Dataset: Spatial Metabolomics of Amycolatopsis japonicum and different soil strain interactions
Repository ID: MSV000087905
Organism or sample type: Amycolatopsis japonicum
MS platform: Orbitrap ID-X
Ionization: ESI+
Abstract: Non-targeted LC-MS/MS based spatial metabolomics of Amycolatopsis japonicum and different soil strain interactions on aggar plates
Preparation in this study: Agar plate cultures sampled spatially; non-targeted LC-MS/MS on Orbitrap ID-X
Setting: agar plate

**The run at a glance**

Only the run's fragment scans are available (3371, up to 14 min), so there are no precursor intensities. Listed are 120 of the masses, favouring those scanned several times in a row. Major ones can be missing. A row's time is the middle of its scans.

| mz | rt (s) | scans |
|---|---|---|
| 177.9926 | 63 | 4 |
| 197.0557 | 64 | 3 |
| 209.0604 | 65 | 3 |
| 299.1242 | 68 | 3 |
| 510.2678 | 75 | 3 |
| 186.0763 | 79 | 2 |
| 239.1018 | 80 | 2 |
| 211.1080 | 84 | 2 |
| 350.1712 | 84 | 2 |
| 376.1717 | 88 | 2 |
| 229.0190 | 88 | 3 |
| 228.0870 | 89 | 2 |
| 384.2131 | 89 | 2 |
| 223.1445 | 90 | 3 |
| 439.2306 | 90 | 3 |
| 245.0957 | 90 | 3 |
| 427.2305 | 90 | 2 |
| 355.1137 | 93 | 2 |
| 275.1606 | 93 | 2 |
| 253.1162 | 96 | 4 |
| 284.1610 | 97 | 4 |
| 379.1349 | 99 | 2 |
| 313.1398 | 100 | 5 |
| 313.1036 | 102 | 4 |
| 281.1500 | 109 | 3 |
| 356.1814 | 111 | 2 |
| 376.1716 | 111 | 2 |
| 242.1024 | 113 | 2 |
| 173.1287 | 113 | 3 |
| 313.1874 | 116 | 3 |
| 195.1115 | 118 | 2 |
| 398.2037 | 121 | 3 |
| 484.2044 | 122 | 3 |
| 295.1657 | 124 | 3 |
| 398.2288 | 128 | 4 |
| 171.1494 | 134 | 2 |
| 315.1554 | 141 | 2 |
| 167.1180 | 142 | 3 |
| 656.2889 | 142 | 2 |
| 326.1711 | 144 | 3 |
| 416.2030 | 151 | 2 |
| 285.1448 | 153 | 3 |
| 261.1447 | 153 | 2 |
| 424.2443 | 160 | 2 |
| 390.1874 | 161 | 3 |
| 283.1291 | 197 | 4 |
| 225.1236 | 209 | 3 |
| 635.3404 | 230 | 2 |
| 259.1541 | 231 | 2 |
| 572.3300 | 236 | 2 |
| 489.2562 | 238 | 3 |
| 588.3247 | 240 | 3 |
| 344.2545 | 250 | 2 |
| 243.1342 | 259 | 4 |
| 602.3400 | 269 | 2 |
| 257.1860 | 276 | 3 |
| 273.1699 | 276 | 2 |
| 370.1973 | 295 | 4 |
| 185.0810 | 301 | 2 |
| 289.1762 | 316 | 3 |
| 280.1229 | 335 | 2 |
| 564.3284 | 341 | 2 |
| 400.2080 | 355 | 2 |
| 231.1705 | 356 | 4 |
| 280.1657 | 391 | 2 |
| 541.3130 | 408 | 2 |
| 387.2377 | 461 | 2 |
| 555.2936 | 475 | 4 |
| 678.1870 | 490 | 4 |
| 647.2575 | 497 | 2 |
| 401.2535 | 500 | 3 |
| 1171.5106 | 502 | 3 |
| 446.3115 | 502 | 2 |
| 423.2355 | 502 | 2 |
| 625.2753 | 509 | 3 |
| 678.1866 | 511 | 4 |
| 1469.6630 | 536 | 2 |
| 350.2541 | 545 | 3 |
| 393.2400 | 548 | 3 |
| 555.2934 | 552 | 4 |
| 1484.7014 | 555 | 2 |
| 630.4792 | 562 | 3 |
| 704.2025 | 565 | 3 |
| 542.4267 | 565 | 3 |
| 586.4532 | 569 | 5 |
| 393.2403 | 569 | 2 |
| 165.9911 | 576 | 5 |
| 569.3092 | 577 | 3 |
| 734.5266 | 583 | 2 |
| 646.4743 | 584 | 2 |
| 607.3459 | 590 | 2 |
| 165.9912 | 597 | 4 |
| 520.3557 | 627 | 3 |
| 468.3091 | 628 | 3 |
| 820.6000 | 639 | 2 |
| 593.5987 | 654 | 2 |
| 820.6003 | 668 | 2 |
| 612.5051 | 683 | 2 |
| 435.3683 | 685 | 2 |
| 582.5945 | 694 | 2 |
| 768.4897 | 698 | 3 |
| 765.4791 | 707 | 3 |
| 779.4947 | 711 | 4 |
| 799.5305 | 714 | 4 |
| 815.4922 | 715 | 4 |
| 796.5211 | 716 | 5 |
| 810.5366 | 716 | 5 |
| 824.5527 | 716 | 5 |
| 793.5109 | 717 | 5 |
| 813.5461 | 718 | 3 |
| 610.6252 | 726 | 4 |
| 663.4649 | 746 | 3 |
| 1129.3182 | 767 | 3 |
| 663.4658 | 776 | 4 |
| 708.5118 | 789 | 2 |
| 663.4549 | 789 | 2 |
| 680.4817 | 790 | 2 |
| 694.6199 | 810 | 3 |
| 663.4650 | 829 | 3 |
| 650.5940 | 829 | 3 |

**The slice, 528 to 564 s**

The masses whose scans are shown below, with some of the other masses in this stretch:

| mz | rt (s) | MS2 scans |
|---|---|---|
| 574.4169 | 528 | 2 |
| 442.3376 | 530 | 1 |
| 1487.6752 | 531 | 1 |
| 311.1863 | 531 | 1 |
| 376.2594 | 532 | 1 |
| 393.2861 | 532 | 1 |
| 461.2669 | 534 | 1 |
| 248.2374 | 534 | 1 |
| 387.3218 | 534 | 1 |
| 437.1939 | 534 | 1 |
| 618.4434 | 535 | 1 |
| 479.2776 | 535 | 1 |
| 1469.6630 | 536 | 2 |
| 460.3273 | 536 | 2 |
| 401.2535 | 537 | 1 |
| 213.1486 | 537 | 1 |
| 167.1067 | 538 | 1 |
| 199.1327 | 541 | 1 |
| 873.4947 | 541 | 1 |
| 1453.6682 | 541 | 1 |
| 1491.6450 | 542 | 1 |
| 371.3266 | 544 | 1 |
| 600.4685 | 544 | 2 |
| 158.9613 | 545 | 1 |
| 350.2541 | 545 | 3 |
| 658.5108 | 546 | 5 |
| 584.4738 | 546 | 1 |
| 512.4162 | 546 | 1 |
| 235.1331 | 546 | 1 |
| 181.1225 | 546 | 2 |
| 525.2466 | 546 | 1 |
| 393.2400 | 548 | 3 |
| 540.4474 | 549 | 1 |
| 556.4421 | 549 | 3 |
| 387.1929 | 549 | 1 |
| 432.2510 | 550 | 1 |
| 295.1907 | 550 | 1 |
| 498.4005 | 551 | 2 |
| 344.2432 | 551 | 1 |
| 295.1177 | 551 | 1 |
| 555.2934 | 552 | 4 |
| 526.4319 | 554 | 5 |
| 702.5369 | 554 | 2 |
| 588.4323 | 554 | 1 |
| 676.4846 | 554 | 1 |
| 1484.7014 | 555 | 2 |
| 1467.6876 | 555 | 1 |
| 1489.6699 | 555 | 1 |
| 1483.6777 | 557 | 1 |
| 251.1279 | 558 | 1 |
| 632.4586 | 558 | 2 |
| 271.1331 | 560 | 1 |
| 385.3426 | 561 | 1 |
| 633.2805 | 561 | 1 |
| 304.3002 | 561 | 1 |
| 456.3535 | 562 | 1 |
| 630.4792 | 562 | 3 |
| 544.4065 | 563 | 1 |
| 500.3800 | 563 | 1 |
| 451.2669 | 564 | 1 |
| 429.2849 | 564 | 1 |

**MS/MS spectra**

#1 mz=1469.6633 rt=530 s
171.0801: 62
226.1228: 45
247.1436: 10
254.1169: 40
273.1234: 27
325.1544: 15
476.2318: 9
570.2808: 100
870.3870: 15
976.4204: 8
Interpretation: Tentative composition C74H93N12O20+. Likely class: Peptidomimetics.
Candidates for C74H92N12O20 [M+H]+, with the chance of each:
  0.19 Skyllamycin B, CC=Cc1ccccc1C=CC(=O)NC1C(=O)NC(C)C(=O)NC(CC(=O)O)C(=O)NCC(=O)NC(C(O)c2ccccc2)C(=O)N2CCCC2C(=O)NC(C(O)c2ccc(OC)cc2)C(=O)NC(Cc2c[nH]c3ccccc23)C(=O)NC(O)C(=O)NC(CC(C)C)C(=O)NC(C(O)C(C)C)C(=O)OC1C
  0.81 none of these
Fragment ions:
  325.1544 = C19H21N2O3+
  273.1234 = C15H17N2O3+
  254.1169 = C16H16NO2+
  247.1436 = C14H19N2O2+
  226.1228 = C15H16NO+
  171.0801 = C12H11O+

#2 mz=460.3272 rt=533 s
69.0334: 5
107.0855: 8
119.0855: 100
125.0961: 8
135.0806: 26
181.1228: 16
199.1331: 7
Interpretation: C24H46NO7+; most likely C24H42O7 as [M+NH4]+. No structure assigned. Likely class: Carboxylic acids and derivatives. This scan alone may not settle the call.
Candidates for C24H42O7 [M+NH4]+, with the chance of each:
  0.34 ethyl homononactyl homononactate, CCOC(=O)C(C)C1CCC(CC(CC)OC(=O)C(C)C2CCC(CC(O)CC)O2)O1
  0.66 none of these
Fragment ions:
  199.1331 = C11H19O3+
  181.1228 = C11H17O2+
  135.0806 = C9H11O+
  125.0961 = C8H13O+
  119.0855 = C9H11+
  107.0855 = C8H11+
  69.0334 = C4H5O+

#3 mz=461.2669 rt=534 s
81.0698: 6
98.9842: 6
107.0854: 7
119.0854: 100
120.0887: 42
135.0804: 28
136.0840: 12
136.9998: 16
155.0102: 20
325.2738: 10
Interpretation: Tentative composition C23H42O7P+. Another ion of the same compound would help confirm this.
Fragment ions:
  325.2738 = C20H37O3+
  155.0102 = C3H8O5P+
  136.9998 = C3H6O4P+
  135.0804 = C9H11O+
  119.0854 = C9H11+
  107.0854 = C8H11+
  98.9842 = H4O4P+
  81.0698 = C6H9+

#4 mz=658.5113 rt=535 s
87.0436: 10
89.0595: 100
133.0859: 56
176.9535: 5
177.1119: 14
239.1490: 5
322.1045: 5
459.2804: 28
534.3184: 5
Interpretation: C33H72NO11+; most likely C33H68O11 as [M+NH4]+. No structure assigned. Likely class: Organooxygen compounds.
Candidates for C33H68O11 [M+NH4]+, with the chance of each:
  0.23 C13-Alcohol-10-ethoxylate, CCCCCCCCCCCCCOCCOCCOCCOCCOCCOCCOCCOCCOCCOCCO
  0.20 CCCCCCCCCCCC(C)OCCOCCOCCOCCOCCOCCOCCOCCOCCOCCO
  0.05 CC(C)CCCCCCCCCCOCCOCCOCCOCCOCCOCCOCCOCCOCCOCCO
  0.52 none of these
Fragment ions:
  459.2804 = C20H43O11+
  239.1490 = C10H23O6+
  177.1119 = C8H17O4+
  133.0859 = C6H13O3+
  89.0595 = C4H9O2+
  87.0436 = C4H7O2+

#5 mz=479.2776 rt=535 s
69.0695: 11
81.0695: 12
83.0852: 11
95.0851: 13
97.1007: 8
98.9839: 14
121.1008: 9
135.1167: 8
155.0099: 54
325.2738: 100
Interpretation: Ion formula C23H44O8P+; adduct and structure open. Likely class: Glycerophospholipids.
Fragment ions:
  325.2738 = C20H37O3+
  155.0099 = C3H8O5P+
  135.1167 = C10H15+
  121.1008 = C9H13+
  98.9839 = H4O4P+
  97.1007 = C7H13+
  95.0851 = C7H11+
  83.0852 = C6H11+
  81.0695 = C6H9+
  69.0695 = C5H9+

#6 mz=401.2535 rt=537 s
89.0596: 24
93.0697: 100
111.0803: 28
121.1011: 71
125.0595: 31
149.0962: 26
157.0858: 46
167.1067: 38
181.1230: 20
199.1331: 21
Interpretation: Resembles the [M+H]+ spectrum of 2-[5-[2-[2-[5-(2-hydroxypropyl)oxolan-2-yl]propanoyloxy]propyl]oxolan-2-yl]propanoic acid (CC(O)CC1CCC(C(C)C(=O)OC(C)CC2CCC(C(C)C(=O)O)O2)O1, m/z 387.2377); the precursor differs by +CH2. That gives C21H36O7 ([M+H]+). Reads as one more CH2 (methylated form or homolog). Treat the relationship as a lead only.
Fragment ions:
  199.1331 = C11H19O3+
  181.1230 = C11H17O2+
  167.1067 = C10H15O2+
  157.0858 = C8H13O3+
  149.0962 = C10H13O+
  125.0595 = C7H9O2+
  121.1011 = C9H13+
  111.0803 = C7H11O+
  93.0697 = C7H9+
  89.0596 = C4H9O2+

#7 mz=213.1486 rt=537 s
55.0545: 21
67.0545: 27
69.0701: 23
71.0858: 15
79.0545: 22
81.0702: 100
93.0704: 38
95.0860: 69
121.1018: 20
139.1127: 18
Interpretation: C12H21O3+; most likely C12H20O3 as [M+H]+. No structure assigned.
Fragment ions:
  121.1018 = C9H13+
  95.0860 = C7H11+
  93.0704 = C7H9+
  81.0702 = C6H9+
  79.0545 = C6H7+
  71.0858 = C5H11+
  69.0701 = C5H9+
  67.0545 = C5H7+
  55.0545 = C4H7+

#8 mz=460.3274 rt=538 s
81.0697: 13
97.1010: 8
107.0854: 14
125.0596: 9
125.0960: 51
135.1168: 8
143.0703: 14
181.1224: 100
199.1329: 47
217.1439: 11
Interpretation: Level 3: related to the [M+NH4]+ ion of Bonactin, CCC(O)CC1CCC(C(C)C(=O)OC(C)CC2CCC(C(C)C(=O)O)O2)O1, with +C3H6 (+42.0470 Da). Formula C24H42O7, [M+NH4]+. The formula is firmer than the structure.
Fragment ions:
  217.1439 = C11H21O4+
  199.1329 = C11H19O3+
  181.1224 = C11H17O2+
  143.0703 = C7H11O3+
  135.1168 = C10H15+
  125.0960 = C8H13O+
  125.0596 = C7H9O2+
  107.0854 = C8H11+
  97.1010 = C7H13+
  81.0697 = C6H9+

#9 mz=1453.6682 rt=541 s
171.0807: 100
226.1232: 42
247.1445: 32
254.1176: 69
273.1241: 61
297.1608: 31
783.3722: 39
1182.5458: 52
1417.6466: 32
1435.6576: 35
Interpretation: Tentative composition C74H93N12O19+. Likely class: Peptidomimetics.
Fragment ions:
  1435.6576 = C74H91N12O18+
  1417.6466 = C74H89N12O17+
  273.1241 = C15H17N2O3+
  254.1176 = C16H16NO2+
  247.1445 = C14H19N2O2+
  226.1232 = C15H16NO+
  171.0807 = C12H11O+

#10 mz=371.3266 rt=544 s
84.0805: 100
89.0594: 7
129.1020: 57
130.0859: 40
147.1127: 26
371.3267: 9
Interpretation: Ion formula C21H43N2O3+; adduct and structure open. Likely class: Carboxylic acids and derivatives.
Fragment ions:
  371.3267 = C21H43N2O3+ precursor
  147.1127 = C6H15N2O2+
  130.0859 = C6H12NO2+
  129.1020 = C6H13N2O+
  84.0805 = C5H10N+

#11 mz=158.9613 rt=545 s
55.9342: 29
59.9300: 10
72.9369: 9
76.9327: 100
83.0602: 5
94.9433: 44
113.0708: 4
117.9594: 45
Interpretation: Likely salt cluster ion.

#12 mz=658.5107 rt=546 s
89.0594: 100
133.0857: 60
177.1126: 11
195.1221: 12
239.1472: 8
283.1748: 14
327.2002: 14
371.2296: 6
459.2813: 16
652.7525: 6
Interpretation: C33H72NO11+; most likely C33H68O11 as [M+NH4]+. No structure assigned. Likely class: Organooxygen compounds.
Candidates for C33H68O11 [M+NH4]+, with the chance of each:
  0.22 C13-Alcohol-10-ethoxylate, CCCCCCCCCCCCCOCCOCCOCCOCCOCCOCCOCCOCCOCCOCCO
  0.20 CCCCCCCCCCCC(C)OCCOCCOCCOCCOCCOCCOCCOCCOCCOCCO
  0.05 CC(C)CCCCCCCCCCOCCOCCOCCOCCOCCOCCOCCOCCOCCOCCO
  0.53 none of these
Fragment ions:
  459.2813 = C20H43O11+
  327.2002 = C14H31O8+
  283.1748 = C12H27O7+
  195.1221 = C8H19O5+
  177.1126 = C8H17O4+
  133.0857 = C6H13O3+
  89.0594 = C4H9O2+

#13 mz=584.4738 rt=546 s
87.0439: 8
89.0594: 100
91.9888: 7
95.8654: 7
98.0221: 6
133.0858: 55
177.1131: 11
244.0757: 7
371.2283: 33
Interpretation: Tentatively CCCCCCCCCCCCCCOCCOCCOCCOCCOCCOCCOCCOCCO or a related isomer (C30H62O9, [M+NH4]+). Likely class: Organooxygen compounds.
Fragment ions:
  371.2283 = C16H35O9+
  133.0858 = C6H13O3+
  89.0594 = C4H9O2+
  87.0439 = C4H7O2+

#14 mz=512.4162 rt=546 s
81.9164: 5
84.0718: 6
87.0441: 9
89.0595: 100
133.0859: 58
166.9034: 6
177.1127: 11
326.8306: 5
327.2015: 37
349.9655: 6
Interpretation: C26H58NO8+; most likely C26H54O8 as [M+NH4]+. No structure assigned. Likely class: Organooxygen compounds.
Fragment ions:
  327.2015 = C14H31O8+
  177.1127 = C8H17O4+
  133.0859 = C6H13O3+
  89.0595 = C4H9O2+
  87.0441 = C4H7O2+

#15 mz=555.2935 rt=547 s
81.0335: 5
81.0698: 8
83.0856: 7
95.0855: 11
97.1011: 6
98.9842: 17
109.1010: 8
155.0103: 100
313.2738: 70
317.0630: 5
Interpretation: Likely the lipid LPI 16:0 (C25H49O12P, [M+H-H2O]+).
Fragment ions:
  317.0630 = C9H18O10P+
  313.2738 = C19H37O3+
  155.0103 = C3H8O5P+
  109.1010 = C8H13+
  98.9842 = H4O4P+
  97.1011 = C7H13+
  95.0855 = C7H11+
  83.0856 = C6H11+
  81.0698 = C6H9+
  81.0335 = C5H5O+

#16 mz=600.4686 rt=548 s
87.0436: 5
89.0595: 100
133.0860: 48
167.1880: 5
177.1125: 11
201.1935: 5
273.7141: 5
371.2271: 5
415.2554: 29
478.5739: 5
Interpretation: Likely Polidocanol, CCCCCCCCCCCCOCCOCCOCCOCCOCCOCCOCCOCCOCCO or a close isomer (C30H62O10, [M+NH4]+). Likely class: Organooxygen compounds.
Fragment ions:
  371.2271 = C16H35O9+
  177.1125 = C8H17O4+
  133.0860 = C6H13O3+
  89.0595 = C4H9O2+
  87.0436 = C4H7O2+

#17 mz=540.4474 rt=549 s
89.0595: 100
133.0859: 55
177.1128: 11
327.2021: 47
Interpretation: Tentatively CCCCCCCCCCCCCCOCCOCCOCCOCCOCCOCCOCCO or a related isomer (C28H58O8, [M+NH4]+). Likely class: Organooxygen compounds.
Fragment ions:
  327.2021 = C14H31O8+

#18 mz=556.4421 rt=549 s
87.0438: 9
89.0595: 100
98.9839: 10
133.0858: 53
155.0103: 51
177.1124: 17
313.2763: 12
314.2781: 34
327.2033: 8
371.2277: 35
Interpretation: Likely Octaethylene glycol monododecyl ether, CCCCCCCCCCCCOCCOCCOCCOCCOCCOCCOCCOCCO or a close isomer (C28H58O9, [M+NH4]+). Likely class: Organooxygen compounds.
Fragment ions:
  371.2277 = C16H35O9+
  177.1124 = C8H17O4+
  133.0858 = C6H13O3+
  89.0595 = C4H9O2+
  87.0438 = C4H7O2+

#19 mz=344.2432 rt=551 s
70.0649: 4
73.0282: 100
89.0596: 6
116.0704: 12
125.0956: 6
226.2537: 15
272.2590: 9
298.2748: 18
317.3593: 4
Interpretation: Tentative composition C18H34NO5+.
Candidates for C18H33NO5 [M+H]+, with the chance of each:
  0.13 CC(=O)C1CCC(NC(=O)CCOCCOCCOC(C)C)CC1
  0.07 CCOCCOCCOCCC(=O)NC1CCC(C(=O)CC)CC1
  0.05 CC(C)OCCOCCOCCC(=O)NC1CC(C(=O)C(C)C)C1
  0.75 none of these
Fragment ions:
  272.2590 = C16H34NO2+
  226.2537 = C15H32N+
  125.0956 = C8H13O+
  116.0704 = C5H10NO2+
  73.0282 = C3H5O2+
  70.0649 = C4H8N+

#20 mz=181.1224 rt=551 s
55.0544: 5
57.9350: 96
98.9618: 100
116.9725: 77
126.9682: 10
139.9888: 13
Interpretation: Tentative composition C11H17O2+. This scan alone may not settle the call. Some main peaks are unassigned, so the spectrum may be mixed.

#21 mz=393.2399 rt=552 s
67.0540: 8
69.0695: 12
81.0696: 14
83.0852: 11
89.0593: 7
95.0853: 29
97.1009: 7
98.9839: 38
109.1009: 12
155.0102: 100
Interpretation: Ion formula C19H38O6P+; adduct and structure open. Likely class: Glycerophospholipids.
Fragment ions:
  155.0102 = C3H8O5P+
  109.1009 = C8H13+
  98.9839 = H4O4P+
  97.1009 = C7H13+
  95.0853 = C7H11+
  89.0593 = C4H9O2+
  83.0852 = C6H11+
  81.0696 = C6H9+
  69.0695 = C5H9+
  67.0540 = C5H7+

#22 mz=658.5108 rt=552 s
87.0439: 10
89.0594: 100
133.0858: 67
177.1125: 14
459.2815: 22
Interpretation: C33H72NO11+; most likely C33H68O11 as [M+NH4]+. No structure assigned. Likely class: Organooxygen compounds.
Candidates for C33H68O11 [M+NH4]+, with the chance of each:
  0.23 C13-Alcohol-10-ethoxylate, CCCCCCCCCCCCCOCCOCCOCCOCCOCCOCCOCCOCCOCCOCCO
  0.20 CCCCCCCCCCCC(C)OCCOCCOCCOCCOCCOCCOCCOCCOCCOCCO
  0.05 CC(C)CCCCCCCCCCOCCOCCOCCOCCOCCOCCOCCOCCOCCOCCO
  0.52 none of these
Fragment ions:
  177.1125 = C8H17O4+
  133.0858 = C6H13O3+
  89.0594 = C4H9O2+
  87.0439 = C4H7O2+

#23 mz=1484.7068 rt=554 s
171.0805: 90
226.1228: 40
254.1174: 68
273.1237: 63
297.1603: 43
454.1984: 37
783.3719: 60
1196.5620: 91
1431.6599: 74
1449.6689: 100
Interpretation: Neutral losses: H2O + NH3 to 1449.6689.

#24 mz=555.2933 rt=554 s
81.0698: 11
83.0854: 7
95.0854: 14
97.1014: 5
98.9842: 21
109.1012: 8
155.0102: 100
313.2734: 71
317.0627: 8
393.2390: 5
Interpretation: Likely the lipid LPI 16:0 (C25H49O12P, [M+H-H2O]+).
Fragment ions:
  393.2390 = C19H38O6P+
  317.0627 = C9H18O10P+
  313.2734 = C19H37O3+
  155.0102 = C3H8O5P+
  109.1012 = C8H13+
  98.9842 = H4O4P+
  97.1014 = C7H13+
  95.0854 = C7H11+
  83.0854 = C6H11+
  81.0698 = C6H9+

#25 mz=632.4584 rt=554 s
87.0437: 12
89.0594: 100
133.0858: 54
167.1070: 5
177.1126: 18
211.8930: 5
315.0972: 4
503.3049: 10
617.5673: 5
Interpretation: [M+NH4]+ of C30H62O12; best candidate, uncertain: CCCCCCCCOCCOCCOCCOCCOCCOCCOCCOCCOCCOCCOCCO. Likely class: Organooxygen compounds.
Candidates for C30H62O12 [M+NH4]+, with the chance of each:
  0.60 CCCCCCCCOCCOCCOCCOCCOCCOCCOCCOCCOCCOCCOCCO
  0.40 none of these
Fragment ions:
  503.3049 = C22H47O12+
  177.1126 = C8H17O4+
  167.1070 = C10H15O2+
  133.0858 = C6H13O3+
  89.0594 = C4H9O2+
  87.0437 = C4H7O2+

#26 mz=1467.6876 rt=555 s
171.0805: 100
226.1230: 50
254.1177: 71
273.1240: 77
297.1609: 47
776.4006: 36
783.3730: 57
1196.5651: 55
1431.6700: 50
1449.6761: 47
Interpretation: Neutral losses: H2O to 1449.6761.

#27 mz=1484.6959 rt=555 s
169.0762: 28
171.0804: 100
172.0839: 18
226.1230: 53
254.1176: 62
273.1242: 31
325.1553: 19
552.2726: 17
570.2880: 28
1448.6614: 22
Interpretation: No confident match or formula.

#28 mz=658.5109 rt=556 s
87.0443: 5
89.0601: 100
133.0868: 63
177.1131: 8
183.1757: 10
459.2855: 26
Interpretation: Tentative composition C33H72NO11+. This spectrum alone may not be enough to confirm it.
Candidates for C33H68O11 [M+NH4]+, with the chance of each:
  0.12 C13-Alcohol-10-ethoxylate, CCCCCCCCCCCCCOCCOCCOCCOCCOCCOCCOCCOCCOCCOCCO
  0.88 none of these
Fragment ions:
  133.0868 = C6H13O3+
  89.0601 = C4H9O2+
  87.0443 = C4H7O2+

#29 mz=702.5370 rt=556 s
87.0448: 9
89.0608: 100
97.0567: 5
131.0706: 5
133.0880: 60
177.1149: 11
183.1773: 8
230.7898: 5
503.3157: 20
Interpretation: Tentative composition C35H76NO12+.

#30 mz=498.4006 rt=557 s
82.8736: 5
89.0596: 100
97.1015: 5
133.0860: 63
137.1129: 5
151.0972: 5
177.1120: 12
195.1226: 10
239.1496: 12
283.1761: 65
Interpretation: Tentative composition C25H56NO8+.
Candidates for C25H52O8 [M+NH4]+, with the chance of each:
  0.09 OCCCCCCCCCCCCCOCCOCCOCCOCCOCCOCCO (in silico)
  0.03 CCCCCCCCCCCC(O)COCCOCCOCCOCCOCCOCCO (in silico)
  0.88 none of these
Fragment ions:
  283.1761 = C12H27O7+
  239.1496 = C10H23O6+
  195.1226 = C8H19O5+
  177.1120 = C8H17O4+
  151.0972 = C6H15O4+
  133.0860 = C6H13O3+
  97.1015 = C7H13+
  89.0596 = C4H9O2+

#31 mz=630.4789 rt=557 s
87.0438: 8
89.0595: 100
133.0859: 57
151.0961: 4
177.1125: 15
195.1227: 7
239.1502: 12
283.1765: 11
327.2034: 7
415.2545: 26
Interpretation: C31H68NO11+; most likely C31H64O11 as [M+NH4]+. No structure assigned.
Candidates for C31H64O11 [M+NH4]+, with the chance of each:
  0.35 CCCCCCCCCCCOCCOCCOCCOCCOCCOCCOCCOCCOCCOCCO
  0.07 CCCCCC(CCCCC)OCCOCCOCCOCCOCCOCCOCCOCCOCCOCCO
  0.58 none of these
Fragment ions:
  415.2545 = C18H39O10+
  283.1765 = C15H25NO4+•
  195.1227 = C8H19O5+
  177.1125 = C8H17O4+
  151.0961 = C6H15O4+
  133.0859 = C6H13O3+
  89.0595 = C4H9O2+
  87.0438 = C4H7O2+

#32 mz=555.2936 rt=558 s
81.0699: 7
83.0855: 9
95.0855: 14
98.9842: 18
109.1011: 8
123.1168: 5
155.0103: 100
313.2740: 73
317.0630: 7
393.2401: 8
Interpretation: Likely the lipid LPI 16:0 (C25H49O12P, [M+H-H2O]+).
Fragment ions:
  393.2401 = C19H38O6P+
  317.0630 = C9H18O10P+
  313.2740 = C19H37O3+
  155.0103 = C3H8O5P+
  123.1168 = C9H15+
  109.1011 = C8H13+
  98.9842 = H4O4P+
  95.0855 = C7H11+
  83.0855 = C6H11+
  81.0699 = C6H9+

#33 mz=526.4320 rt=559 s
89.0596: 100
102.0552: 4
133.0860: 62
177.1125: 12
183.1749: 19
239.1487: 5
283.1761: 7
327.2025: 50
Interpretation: C27H60NO8+; most likely C27H56O8 as [M+NH4]+. No structure assigned. Likely class: Organooxygen compounds.
Candidates for C27H56O8 [M+NH4]+, with the chance of each:
  0.18 CCCCCCCCCCCCCOCCOCCOCCOCCOCCOCCOCCO
  0.06 CCCCCCCCCCCC(C)OCCOCCOCCOCCOCCOCCOCCO (in silico)
  0.76 none of these
Fragment ions:
  239.1487 = C10H23O6+
  183.1749 = C12H23O+

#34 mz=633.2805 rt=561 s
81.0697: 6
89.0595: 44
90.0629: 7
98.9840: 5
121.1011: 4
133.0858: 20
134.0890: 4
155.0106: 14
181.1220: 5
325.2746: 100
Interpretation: Small ions: 133.0858 C6H13O3+, 89.0595 C4H9O2+, 81.0697 C6H9+.

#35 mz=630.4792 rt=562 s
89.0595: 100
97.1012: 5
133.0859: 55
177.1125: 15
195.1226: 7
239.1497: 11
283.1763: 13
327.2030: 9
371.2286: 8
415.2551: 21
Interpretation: C31H68NO11+; most likely C31H64O11 as [M+NH4]+. No structure assigned.
Candidates for C31H64O11 [M+NH4]+, with the chance of each:
  0.35 CCCCCCCCCCCOCCOCCOCCOCCOCCOCCOCCOCCOCCOCCO
  0.07 CCCCCC(CCCCC)OCCOCCOCCOCCOCCOCCOCCOCCOCCOCCO
  0.58 none of these
Fragment ions:
  415.2551 = C18H39O10+
  371.2286 = C16H35O9+
  239.1497 = C10H23O6+
  195.1226 = C8H19O5+
  177.1125 = C8H17O4+
  133.0859 = C6H13O3+
  97.1012 = C7H13+
  89.0595 = C4H9O2+

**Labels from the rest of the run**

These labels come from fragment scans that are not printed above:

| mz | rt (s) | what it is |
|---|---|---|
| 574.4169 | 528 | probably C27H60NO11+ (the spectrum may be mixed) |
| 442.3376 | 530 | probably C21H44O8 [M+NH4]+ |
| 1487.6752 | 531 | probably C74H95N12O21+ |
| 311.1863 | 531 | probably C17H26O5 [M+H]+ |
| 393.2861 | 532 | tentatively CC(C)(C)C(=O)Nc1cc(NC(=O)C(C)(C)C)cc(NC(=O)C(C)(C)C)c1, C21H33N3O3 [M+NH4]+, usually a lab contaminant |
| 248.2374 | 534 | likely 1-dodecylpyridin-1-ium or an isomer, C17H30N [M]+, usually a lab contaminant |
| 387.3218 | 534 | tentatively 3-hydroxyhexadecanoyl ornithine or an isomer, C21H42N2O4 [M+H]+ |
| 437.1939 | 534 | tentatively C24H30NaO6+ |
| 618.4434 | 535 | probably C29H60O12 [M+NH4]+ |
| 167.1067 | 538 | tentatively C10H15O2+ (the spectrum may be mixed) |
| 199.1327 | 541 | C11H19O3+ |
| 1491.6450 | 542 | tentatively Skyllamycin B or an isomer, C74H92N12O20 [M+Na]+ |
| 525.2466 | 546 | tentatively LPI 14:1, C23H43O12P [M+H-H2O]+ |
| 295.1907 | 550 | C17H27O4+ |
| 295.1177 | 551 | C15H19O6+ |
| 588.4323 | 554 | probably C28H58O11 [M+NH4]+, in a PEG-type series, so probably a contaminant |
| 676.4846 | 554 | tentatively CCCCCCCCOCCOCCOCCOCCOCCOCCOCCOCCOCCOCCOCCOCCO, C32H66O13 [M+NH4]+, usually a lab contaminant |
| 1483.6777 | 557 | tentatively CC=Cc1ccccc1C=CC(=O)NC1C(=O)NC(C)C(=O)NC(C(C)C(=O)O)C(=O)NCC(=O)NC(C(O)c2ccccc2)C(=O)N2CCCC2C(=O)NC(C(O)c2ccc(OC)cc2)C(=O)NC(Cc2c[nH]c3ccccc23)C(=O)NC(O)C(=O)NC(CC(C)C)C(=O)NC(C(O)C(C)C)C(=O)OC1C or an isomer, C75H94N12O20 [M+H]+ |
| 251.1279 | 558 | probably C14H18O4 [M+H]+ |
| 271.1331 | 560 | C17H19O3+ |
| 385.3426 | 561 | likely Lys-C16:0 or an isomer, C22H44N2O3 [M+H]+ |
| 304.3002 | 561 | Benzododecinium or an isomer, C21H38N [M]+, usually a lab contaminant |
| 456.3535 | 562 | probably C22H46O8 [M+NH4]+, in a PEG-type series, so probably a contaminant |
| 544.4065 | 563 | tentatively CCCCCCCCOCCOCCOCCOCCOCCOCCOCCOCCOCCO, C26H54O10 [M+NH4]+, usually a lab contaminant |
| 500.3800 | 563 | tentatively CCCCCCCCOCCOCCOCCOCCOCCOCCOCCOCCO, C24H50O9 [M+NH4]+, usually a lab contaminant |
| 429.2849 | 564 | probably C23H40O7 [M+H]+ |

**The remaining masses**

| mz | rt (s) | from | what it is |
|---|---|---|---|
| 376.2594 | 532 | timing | probably [M+H]+ of the molecule that gives 393.2861 (C21H33N3O3), usually a lab contaminant |
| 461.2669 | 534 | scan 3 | tentatively C23H42O7P+ |
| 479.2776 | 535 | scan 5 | C23H44O8P+ |
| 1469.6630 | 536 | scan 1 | tentatively C74H93N12O20+ |
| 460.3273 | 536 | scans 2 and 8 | probably C24H42O7 [M+NH4]+ |
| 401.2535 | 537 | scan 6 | probably C21H36O7 [M+H]+ |
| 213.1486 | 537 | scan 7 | probably C12H20O3 [M+H]+ |
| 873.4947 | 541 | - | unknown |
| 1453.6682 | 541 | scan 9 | tentatively C74H93N12O19+ |
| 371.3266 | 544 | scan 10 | C21H43N2O3+ |
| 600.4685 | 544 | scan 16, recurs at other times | likely Polidocanol or an isomer, C30H62O10 [M+NH4]+, usually a lab contaminant (perhaps background, or a peak's tail) |
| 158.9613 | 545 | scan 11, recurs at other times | probably a salt cluster ion (perhaps background, or a peak's tail) |
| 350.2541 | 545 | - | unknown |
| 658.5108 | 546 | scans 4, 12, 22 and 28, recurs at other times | probably C33H68O11 [M+NH4]+ (perhaps background, or a peak's tail) |
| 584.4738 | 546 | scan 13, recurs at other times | tentatively CCCCCCCCCCCCCCOCCOCCOCCOCCOCCOCCOCCOCCO or an isomer, C30H62O9 [M+NH4]+, usually a lab contaminant (perhaps background, or a peak's tail) |
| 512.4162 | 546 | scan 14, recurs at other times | probably C26H54O8 [M+NH4]+ (perhaps background, or a peak's tail) |
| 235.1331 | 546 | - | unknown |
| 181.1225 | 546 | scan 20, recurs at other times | tentatively C11H17O2+ (the spectrum may be mixed) (perhaps background, or a peak's tail) |
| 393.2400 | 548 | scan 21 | C19H38O6P+ |
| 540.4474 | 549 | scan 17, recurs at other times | tentatively CCCCCCCCCCCCCCOCCOCCOCCOCCOCCOCCOCCO or an isomer, C28H58O8 [M+NH4]+, usually a lab contaminant (perhaps background, or a peak's tail) |
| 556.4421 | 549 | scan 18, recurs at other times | likely Octaethylene glycol monododecyl ether or an isomer, C28H58O9 [M+NH4]+, usually a lab contaminant (perhaps background, or a peak's tail) |
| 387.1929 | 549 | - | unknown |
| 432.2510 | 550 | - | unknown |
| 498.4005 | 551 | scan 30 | tentatively C25H56NO8+, in a PEG-type series, so probably a contaminant |
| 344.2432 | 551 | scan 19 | tentatively C18H34NO5+ |
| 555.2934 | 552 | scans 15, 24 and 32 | likely LPI 16:0, C25H49O12P [M+H-H2O]+ |
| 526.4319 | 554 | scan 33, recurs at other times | probably C27H56O8 [M+NH4]+ (perhaps background, or a peak's tail) |
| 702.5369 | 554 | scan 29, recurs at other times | tentatively C35H76NO12+ (perhaps background, or a peak's tail) |
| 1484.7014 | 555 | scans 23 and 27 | unknown |
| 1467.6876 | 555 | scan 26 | unknown |
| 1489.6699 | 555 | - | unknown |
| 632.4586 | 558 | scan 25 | tentatively CCCCCCCCOCCOCCOCCOCCOCCOCCOCCOCCOCCOCCOCCO, C30H62O12 [M+NH4]+, usually a lab contaminant |
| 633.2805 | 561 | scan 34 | unknown |
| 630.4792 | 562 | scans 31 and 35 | probably C31H64O11 [M+NH4]+, in a PEG-type series, so probably a contaminant |
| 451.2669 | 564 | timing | probably [M+Na]+ of the molecule that gives 429.2849 (C23H40O7) |

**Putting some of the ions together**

- At 532 s, 2 masses probably come from one molecule, tentatively CC(C)(C)C(=O)Nc1cc(NC(=O)C(C)(C)C)cc(NC(=O)C(C)(C)C)c1 (C21H33N3O3), usually a lab contaminant: 393.2861 [M+NH4]+ and 376.2594 [M+H]+.
- At 564 s, 2 masses probably come from one molecule, C23H40O7: 429.2849 [M+H]+ and 451.2669 [M+Na]+.